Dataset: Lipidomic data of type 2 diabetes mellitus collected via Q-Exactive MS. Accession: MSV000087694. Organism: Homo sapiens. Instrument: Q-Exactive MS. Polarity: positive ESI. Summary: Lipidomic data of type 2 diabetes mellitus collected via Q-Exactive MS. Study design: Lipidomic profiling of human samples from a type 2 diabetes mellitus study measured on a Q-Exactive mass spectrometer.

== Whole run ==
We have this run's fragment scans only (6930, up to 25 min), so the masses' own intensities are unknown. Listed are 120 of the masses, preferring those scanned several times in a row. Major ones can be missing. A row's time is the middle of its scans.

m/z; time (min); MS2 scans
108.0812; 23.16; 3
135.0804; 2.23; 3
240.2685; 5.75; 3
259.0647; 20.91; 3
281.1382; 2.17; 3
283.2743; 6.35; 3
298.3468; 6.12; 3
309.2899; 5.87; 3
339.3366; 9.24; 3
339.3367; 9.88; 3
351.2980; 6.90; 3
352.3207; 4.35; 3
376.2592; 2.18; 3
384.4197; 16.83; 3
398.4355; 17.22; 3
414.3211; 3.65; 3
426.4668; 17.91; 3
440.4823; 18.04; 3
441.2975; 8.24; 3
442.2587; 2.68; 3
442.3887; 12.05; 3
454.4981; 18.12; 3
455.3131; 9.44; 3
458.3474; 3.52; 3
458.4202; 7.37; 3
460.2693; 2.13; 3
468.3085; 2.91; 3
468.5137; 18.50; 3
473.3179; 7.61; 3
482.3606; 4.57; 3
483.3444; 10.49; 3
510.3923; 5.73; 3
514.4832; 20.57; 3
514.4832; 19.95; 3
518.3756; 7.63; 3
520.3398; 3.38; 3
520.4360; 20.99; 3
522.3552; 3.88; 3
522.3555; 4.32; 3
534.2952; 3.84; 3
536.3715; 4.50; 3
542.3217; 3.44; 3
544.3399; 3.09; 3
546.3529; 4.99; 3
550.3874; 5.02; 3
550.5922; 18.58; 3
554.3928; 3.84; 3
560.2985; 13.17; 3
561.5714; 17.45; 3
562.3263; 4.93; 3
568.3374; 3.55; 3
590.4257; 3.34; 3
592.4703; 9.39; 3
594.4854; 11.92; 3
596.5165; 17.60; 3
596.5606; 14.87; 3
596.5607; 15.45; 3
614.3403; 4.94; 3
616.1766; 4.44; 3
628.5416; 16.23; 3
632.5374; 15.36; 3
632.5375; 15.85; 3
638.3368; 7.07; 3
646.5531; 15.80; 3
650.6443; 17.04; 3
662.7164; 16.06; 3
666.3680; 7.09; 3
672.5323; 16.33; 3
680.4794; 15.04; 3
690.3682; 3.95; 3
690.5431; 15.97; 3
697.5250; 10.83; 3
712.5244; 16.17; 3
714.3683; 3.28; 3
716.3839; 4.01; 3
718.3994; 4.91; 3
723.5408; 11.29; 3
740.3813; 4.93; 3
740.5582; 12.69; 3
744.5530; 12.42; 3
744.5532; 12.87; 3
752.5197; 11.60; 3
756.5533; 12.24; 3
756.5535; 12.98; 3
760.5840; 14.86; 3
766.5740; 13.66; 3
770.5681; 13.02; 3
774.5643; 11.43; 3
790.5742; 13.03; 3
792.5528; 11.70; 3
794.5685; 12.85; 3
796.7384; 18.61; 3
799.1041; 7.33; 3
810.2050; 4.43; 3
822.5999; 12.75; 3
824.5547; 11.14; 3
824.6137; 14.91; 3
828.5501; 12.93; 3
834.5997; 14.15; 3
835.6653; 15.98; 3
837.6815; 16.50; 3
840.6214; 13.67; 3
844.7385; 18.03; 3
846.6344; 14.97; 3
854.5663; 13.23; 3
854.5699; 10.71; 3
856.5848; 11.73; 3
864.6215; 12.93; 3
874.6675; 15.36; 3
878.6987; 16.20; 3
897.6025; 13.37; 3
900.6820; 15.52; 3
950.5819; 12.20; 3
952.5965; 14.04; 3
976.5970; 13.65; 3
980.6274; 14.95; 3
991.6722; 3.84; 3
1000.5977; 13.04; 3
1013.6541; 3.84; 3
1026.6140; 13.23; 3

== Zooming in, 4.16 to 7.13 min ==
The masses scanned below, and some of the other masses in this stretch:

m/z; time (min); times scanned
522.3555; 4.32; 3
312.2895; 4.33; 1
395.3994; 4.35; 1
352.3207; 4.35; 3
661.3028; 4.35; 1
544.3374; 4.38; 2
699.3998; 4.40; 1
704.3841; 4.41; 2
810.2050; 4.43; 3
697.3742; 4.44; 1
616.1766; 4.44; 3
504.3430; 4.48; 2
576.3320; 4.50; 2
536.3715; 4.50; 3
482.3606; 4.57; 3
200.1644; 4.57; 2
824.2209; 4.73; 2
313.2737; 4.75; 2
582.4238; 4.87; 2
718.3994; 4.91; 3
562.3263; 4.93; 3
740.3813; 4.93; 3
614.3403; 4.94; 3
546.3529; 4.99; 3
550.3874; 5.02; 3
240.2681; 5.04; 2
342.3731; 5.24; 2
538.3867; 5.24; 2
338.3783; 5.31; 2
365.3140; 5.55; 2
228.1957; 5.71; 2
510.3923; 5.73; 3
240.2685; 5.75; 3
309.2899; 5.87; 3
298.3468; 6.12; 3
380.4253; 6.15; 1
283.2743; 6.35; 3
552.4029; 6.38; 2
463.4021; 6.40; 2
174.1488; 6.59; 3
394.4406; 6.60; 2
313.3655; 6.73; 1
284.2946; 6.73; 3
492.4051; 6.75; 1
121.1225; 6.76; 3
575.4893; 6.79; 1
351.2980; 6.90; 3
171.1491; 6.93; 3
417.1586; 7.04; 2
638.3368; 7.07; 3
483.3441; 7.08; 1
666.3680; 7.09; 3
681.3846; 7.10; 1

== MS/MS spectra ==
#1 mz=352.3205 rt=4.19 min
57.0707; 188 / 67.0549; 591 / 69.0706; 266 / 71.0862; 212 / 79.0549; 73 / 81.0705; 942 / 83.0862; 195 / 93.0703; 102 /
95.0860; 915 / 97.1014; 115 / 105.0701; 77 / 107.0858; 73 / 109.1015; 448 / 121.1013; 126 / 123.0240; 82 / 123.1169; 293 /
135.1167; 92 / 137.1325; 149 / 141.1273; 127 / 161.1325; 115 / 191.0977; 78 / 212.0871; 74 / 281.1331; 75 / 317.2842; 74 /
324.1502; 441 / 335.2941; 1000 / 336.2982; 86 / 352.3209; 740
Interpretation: Precursor loses NH3 to 335.2941. Assigned product ions: 95.0860 C7H11+, 81.0705 C6H9+. Ion formula C22H42NO2+; adduct and structure open. Likely class: Fatty Acyls.

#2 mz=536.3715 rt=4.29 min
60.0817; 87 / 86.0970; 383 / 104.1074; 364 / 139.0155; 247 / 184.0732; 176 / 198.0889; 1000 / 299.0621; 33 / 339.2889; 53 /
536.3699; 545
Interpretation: Assigned ions: 198.0889 C6H17NO4P+, 104.1074 C5H14NO+, 86.0970 C5H12N+. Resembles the [M]+ spectrum of LPC 18:1 (m/z 522.3554); the precursor differs by +CH2. That gives C27H55NO7P+. Likely change: one more CH2 (methylated form or homolog). Treat the relationship as a lead only.

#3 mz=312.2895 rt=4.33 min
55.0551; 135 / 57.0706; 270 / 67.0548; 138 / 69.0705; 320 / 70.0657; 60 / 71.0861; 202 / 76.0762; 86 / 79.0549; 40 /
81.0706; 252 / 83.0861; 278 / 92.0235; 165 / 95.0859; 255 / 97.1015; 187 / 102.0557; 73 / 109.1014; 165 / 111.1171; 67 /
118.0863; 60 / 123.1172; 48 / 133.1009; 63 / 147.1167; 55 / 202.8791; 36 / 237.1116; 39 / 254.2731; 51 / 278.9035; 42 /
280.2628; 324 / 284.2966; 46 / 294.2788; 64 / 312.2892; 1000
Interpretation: Precursor loses H2O to 294.2788, CO to 284.2966. Fragment formulas: 95.0859 C7H11+, 83.0861 C6H11+, 81.0706 C6H9+, 71.0861 C5H11+, 69.0705 C5H9+, 57.0706 C4H9+. Ion formula C19H38NO2+; adduct and structure open.

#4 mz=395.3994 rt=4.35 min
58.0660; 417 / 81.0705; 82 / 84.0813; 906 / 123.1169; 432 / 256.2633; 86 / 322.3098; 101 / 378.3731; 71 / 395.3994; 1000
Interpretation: Peaks explained: 378.3731 C25H48NO+, 256.2633 C16H34NO+, 123.1169 C9H15+, 84.0813 C5H10N+, 81.0705 C6H9+, 58.0660 C3H8N+. Ion formula C25H51N2O+; adduct and structure open.

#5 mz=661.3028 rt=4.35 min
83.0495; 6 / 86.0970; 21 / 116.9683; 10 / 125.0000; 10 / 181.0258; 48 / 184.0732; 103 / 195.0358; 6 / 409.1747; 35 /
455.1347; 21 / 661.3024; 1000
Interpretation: Small ions: 86.0970 C5H12N+, 83.0495 C5H7O+. No formula scored well. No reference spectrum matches.

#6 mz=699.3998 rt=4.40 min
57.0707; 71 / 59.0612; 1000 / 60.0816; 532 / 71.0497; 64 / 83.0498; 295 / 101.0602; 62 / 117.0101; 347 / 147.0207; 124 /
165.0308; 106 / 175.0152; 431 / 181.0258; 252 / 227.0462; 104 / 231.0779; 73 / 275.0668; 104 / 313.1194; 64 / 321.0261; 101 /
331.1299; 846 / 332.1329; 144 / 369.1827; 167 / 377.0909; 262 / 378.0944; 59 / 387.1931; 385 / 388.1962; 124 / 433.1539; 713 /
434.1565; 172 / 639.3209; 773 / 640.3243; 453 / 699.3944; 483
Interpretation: Small ions: 101.0602 C5H9O2+, 83.0498 C5H7O+, 71.0497 C4H7O+, 60.0816 C3H10N+. No formula scored well. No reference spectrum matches.

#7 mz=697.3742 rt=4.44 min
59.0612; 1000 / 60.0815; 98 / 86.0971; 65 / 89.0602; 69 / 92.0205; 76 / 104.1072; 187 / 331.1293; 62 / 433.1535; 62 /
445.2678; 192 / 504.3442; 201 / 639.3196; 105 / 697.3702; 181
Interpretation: Small ions: 104.1072 C5H14NO+, 89.0602 C4H9O2+, 86.0971 C5H12N+, 60.0815 C3H10N+. Often a marker: 104.1072 (choline); isomers are possible. No formula scored well. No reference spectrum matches.

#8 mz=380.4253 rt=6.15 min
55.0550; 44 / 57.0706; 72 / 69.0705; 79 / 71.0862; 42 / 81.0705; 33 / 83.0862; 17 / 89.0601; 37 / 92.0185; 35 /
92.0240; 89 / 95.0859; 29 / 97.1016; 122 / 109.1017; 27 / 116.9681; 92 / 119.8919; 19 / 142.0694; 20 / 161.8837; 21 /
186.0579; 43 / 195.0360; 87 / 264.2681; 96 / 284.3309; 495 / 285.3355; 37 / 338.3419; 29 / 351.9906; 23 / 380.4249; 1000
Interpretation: Assigned ions: 97.1016 C7H13+, 69.0705 C5H9+, 57.0706 C4H9+, 55.0550 C4H7+. Ion formula C26H54N+; adduct and structure open.

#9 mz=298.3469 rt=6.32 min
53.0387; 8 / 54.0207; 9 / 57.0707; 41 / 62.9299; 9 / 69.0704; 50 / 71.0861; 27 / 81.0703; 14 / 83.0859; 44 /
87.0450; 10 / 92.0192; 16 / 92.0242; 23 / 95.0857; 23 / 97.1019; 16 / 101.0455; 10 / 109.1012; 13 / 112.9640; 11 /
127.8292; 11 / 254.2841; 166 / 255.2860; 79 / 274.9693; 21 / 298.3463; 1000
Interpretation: Fragment formulas: 254.2841 C17H36N+, 83.0859 C6H11+, 69.0704 C5H9+. Ion formula C20H44N+; adduct and structure open.

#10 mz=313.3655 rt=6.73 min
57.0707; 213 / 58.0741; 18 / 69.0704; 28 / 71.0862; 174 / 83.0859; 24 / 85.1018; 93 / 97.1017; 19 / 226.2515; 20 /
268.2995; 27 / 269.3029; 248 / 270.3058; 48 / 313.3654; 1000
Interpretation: Ion formula C21H46N+; adduct and structure open. The selected precursor is its M+1 isotope peak.

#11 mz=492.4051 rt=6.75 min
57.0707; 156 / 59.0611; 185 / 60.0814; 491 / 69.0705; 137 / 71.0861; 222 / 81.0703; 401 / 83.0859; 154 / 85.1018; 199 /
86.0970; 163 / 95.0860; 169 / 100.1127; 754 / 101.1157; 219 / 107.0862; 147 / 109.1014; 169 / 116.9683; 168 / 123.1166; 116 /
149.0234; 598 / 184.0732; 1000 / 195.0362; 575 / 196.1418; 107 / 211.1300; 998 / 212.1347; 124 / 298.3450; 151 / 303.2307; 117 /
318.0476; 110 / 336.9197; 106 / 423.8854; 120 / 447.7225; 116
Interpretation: Small ions: 100.1127 C6H14N+, 85.1018 C6H13+, 81.0703 C6H9+, 71.0861 C5H11+, 60.0814 C3H10N+. No formula scored well. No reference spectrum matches.

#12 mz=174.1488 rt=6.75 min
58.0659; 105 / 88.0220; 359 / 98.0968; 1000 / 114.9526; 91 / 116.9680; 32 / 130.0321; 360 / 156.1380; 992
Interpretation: Precursor loses H2O to 156.1380. Assigned product ions: 156.1380 C9H18NO+, 98.0968 C6H12N+. Ion formula C9H20NO2+; adduct and structure open.

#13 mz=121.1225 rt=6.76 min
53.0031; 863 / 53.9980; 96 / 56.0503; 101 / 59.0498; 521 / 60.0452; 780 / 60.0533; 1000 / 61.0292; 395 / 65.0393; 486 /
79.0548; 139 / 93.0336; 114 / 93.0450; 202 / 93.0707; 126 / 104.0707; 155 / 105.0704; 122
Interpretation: No formula scored well. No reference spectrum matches.

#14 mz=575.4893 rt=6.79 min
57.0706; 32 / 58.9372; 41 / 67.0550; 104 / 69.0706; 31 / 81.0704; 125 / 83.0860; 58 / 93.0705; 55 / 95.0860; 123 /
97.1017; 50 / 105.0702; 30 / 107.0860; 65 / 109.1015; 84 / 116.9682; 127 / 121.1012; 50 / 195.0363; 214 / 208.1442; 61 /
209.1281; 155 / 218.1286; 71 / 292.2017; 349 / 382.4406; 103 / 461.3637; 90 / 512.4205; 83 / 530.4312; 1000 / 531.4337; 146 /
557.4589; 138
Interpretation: Small ions: 109.1015 C8H13+, 107.0860 C8H11+, 95.0860 C7H11+, 81.0704 C6H9+, 67.0550 C5H7+. No formula scored well. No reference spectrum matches.

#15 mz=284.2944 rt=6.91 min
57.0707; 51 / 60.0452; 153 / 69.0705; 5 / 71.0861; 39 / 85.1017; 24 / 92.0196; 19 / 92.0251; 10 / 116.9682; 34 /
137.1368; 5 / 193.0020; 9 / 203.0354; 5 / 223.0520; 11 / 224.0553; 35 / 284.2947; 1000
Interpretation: Assigned ions: 85.1017 C6H13+, 71.0861 C5H11+, 60.0452 C2H6NO+, 57.0707 C4H9+. C18H38NO+; most likely C18H37NO as [M+H]+. No structure assigned.
Structure candidates for C18H37NO [M+H]+, most likely first: N-hexadecylacetamide, CCCCCCCCCCCCCCCCNC(C)=O, p=0.24; other, p=0.76

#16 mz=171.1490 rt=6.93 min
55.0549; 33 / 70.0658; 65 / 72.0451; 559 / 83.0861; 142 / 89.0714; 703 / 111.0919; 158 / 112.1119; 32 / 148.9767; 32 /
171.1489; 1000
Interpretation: Fragments: 89.0714 C3H9N2O+, 72.0451 C3H6NO+. C9H19N2O+; most likely C9H18N2O as [M+H]+. No structure assigned.
Structure candidates for C9H18N2O [M+H]+, most likely first: 3-Cyclohexyl-1,1-dimethylurea, CN(C)C(=O)NC1CCCCC1, p=0.28; other, p=0.72

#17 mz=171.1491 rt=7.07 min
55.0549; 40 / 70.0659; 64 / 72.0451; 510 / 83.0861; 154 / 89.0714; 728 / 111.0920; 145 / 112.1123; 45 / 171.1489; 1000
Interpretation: Peaks explained: 89.0714 C3H9N2O+, 83.0861 C6H11+, 72.0451 C3H6NO+. C9H19N2O+; most likely C9H18N2O as [M+H]+. No structure assigned.
Structure candidates for C9H18N2O [M+H]+, most likely first: 3-Cyclohexyl-1,1-dimethylurea, CN(C)C(=O)NC1CCCCC1, p=0.28; other, p=0.72

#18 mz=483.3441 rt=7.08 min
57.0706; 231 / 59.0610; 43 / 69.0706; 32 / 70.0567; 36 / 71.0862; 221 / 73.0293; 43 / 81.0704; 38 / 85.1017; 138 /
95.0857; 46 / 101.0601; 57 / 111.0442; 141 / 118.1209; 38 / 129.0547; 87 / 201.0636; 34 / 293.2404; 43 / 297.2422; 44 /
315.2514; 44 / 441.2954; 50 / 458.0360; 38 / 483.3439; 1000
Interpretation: C29H48NaO4+; most likely C29H48O4 as [M+Na]+. No structure assigned. This ion alone may not settle the call.

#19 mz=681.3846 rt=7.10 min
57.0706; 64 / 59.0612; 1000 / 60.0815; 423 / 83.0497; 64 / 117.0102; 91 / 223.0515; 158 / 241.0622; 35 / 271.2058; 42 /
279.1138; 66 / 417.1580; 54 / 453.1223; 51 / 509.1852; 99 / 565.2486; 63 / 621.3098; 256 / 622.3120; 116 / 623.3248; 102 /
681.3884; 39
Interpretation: Small ions: 83.0497 C5H7O+, 60.0815 C3H10N+, 59.0612 C2H7N2+, 57.0706 C4H9+. No formula scored well. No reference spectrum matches.

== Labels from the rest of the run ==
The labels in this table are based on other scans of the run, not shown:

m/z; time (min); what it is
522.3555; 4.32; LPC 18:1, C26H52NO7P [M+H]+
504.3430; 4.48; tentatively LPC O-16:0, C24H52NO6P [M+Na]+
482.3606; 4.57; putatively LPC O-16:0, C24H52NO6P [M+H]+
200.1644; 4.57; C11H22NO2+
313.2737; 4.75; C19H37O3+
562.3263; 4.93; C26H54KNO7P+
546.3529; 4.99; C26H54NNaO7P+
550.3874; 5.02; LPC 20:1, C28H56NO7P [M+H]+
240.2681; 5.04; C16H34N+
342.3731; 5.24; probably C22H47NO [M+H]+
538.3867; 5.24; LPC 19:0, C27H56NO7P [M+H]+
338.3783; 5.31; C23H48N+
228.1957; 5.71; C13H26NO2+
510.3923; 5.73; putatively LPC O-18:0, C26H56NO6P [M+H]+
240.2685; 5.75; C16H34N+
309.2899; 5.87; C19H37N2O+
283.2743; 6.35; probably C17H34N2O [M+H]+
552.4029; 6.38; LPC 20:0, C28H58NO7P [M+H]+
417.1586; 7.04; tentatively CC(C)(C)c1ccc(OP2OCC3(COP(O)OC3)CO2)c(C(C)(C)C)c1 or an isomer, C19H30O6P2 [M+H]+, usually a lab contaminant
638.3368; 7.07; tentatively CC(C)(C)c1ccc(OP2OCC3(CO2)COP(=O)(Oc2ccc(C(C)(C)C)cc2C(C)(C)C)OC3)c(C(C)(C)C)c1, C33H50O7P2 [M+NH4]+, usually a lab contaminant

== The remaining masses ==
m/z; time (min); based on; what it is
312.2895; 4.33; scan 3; C19H38NO2+
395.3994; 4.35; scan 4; C25H51N2O+
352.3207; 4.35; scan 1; C22H42NO2+
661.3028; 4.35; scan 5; unlabelled
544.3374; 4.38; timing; probably [M+Na]+ of the molecule that gives 522.3555 (LPC 18:1)
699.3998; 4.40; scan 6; unlabelled
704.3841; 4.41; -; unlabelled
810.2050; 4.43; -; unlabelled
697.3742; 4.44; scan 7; unlabelled
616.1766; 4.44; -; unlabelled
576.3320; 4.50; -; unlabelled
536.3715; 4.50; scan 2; C27H55NO7P+
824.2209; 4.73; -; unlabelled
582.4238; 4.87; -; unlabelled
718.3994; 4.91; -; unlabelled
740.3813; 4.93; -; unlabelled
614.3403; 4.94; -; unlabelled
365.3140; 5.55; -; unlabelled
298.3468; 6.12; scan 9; C20H44N+
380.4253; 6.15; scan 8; probably C26H54N+
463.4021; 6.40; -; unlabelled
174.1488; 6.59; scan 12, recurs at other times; C9H20NO2+ (perhaps background, or a peak's tail)
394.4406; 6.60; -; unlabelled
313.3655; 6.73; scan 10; perhaps an isotope peak of C21H46N+
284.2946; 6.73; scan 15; probably C18H37NO [M+H]+
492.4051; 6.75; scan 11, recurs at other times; unlabelled (perhaps background, or a peak's tail)
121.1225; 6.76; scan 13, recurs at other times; unlabelled (perhaps background, or a peak's tail)
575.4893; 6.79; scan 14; unlabelled
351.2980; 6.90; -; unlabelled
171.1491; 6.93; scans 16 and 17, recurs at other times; probably C9H18N2O [M+H]+ (perhaps background, or a peak's tail)
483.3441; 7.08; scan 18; probably C29H48O4 [M+Na]+
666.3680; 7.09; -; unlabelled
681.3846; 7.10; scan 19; unlabelled

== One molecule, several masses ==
- At 4.32 min, 2 masses probably come from one molecule, LPC 18:1 (C26H52NO7P): 522.3555 [M+H]+ and 544.3374 [M+Na]+.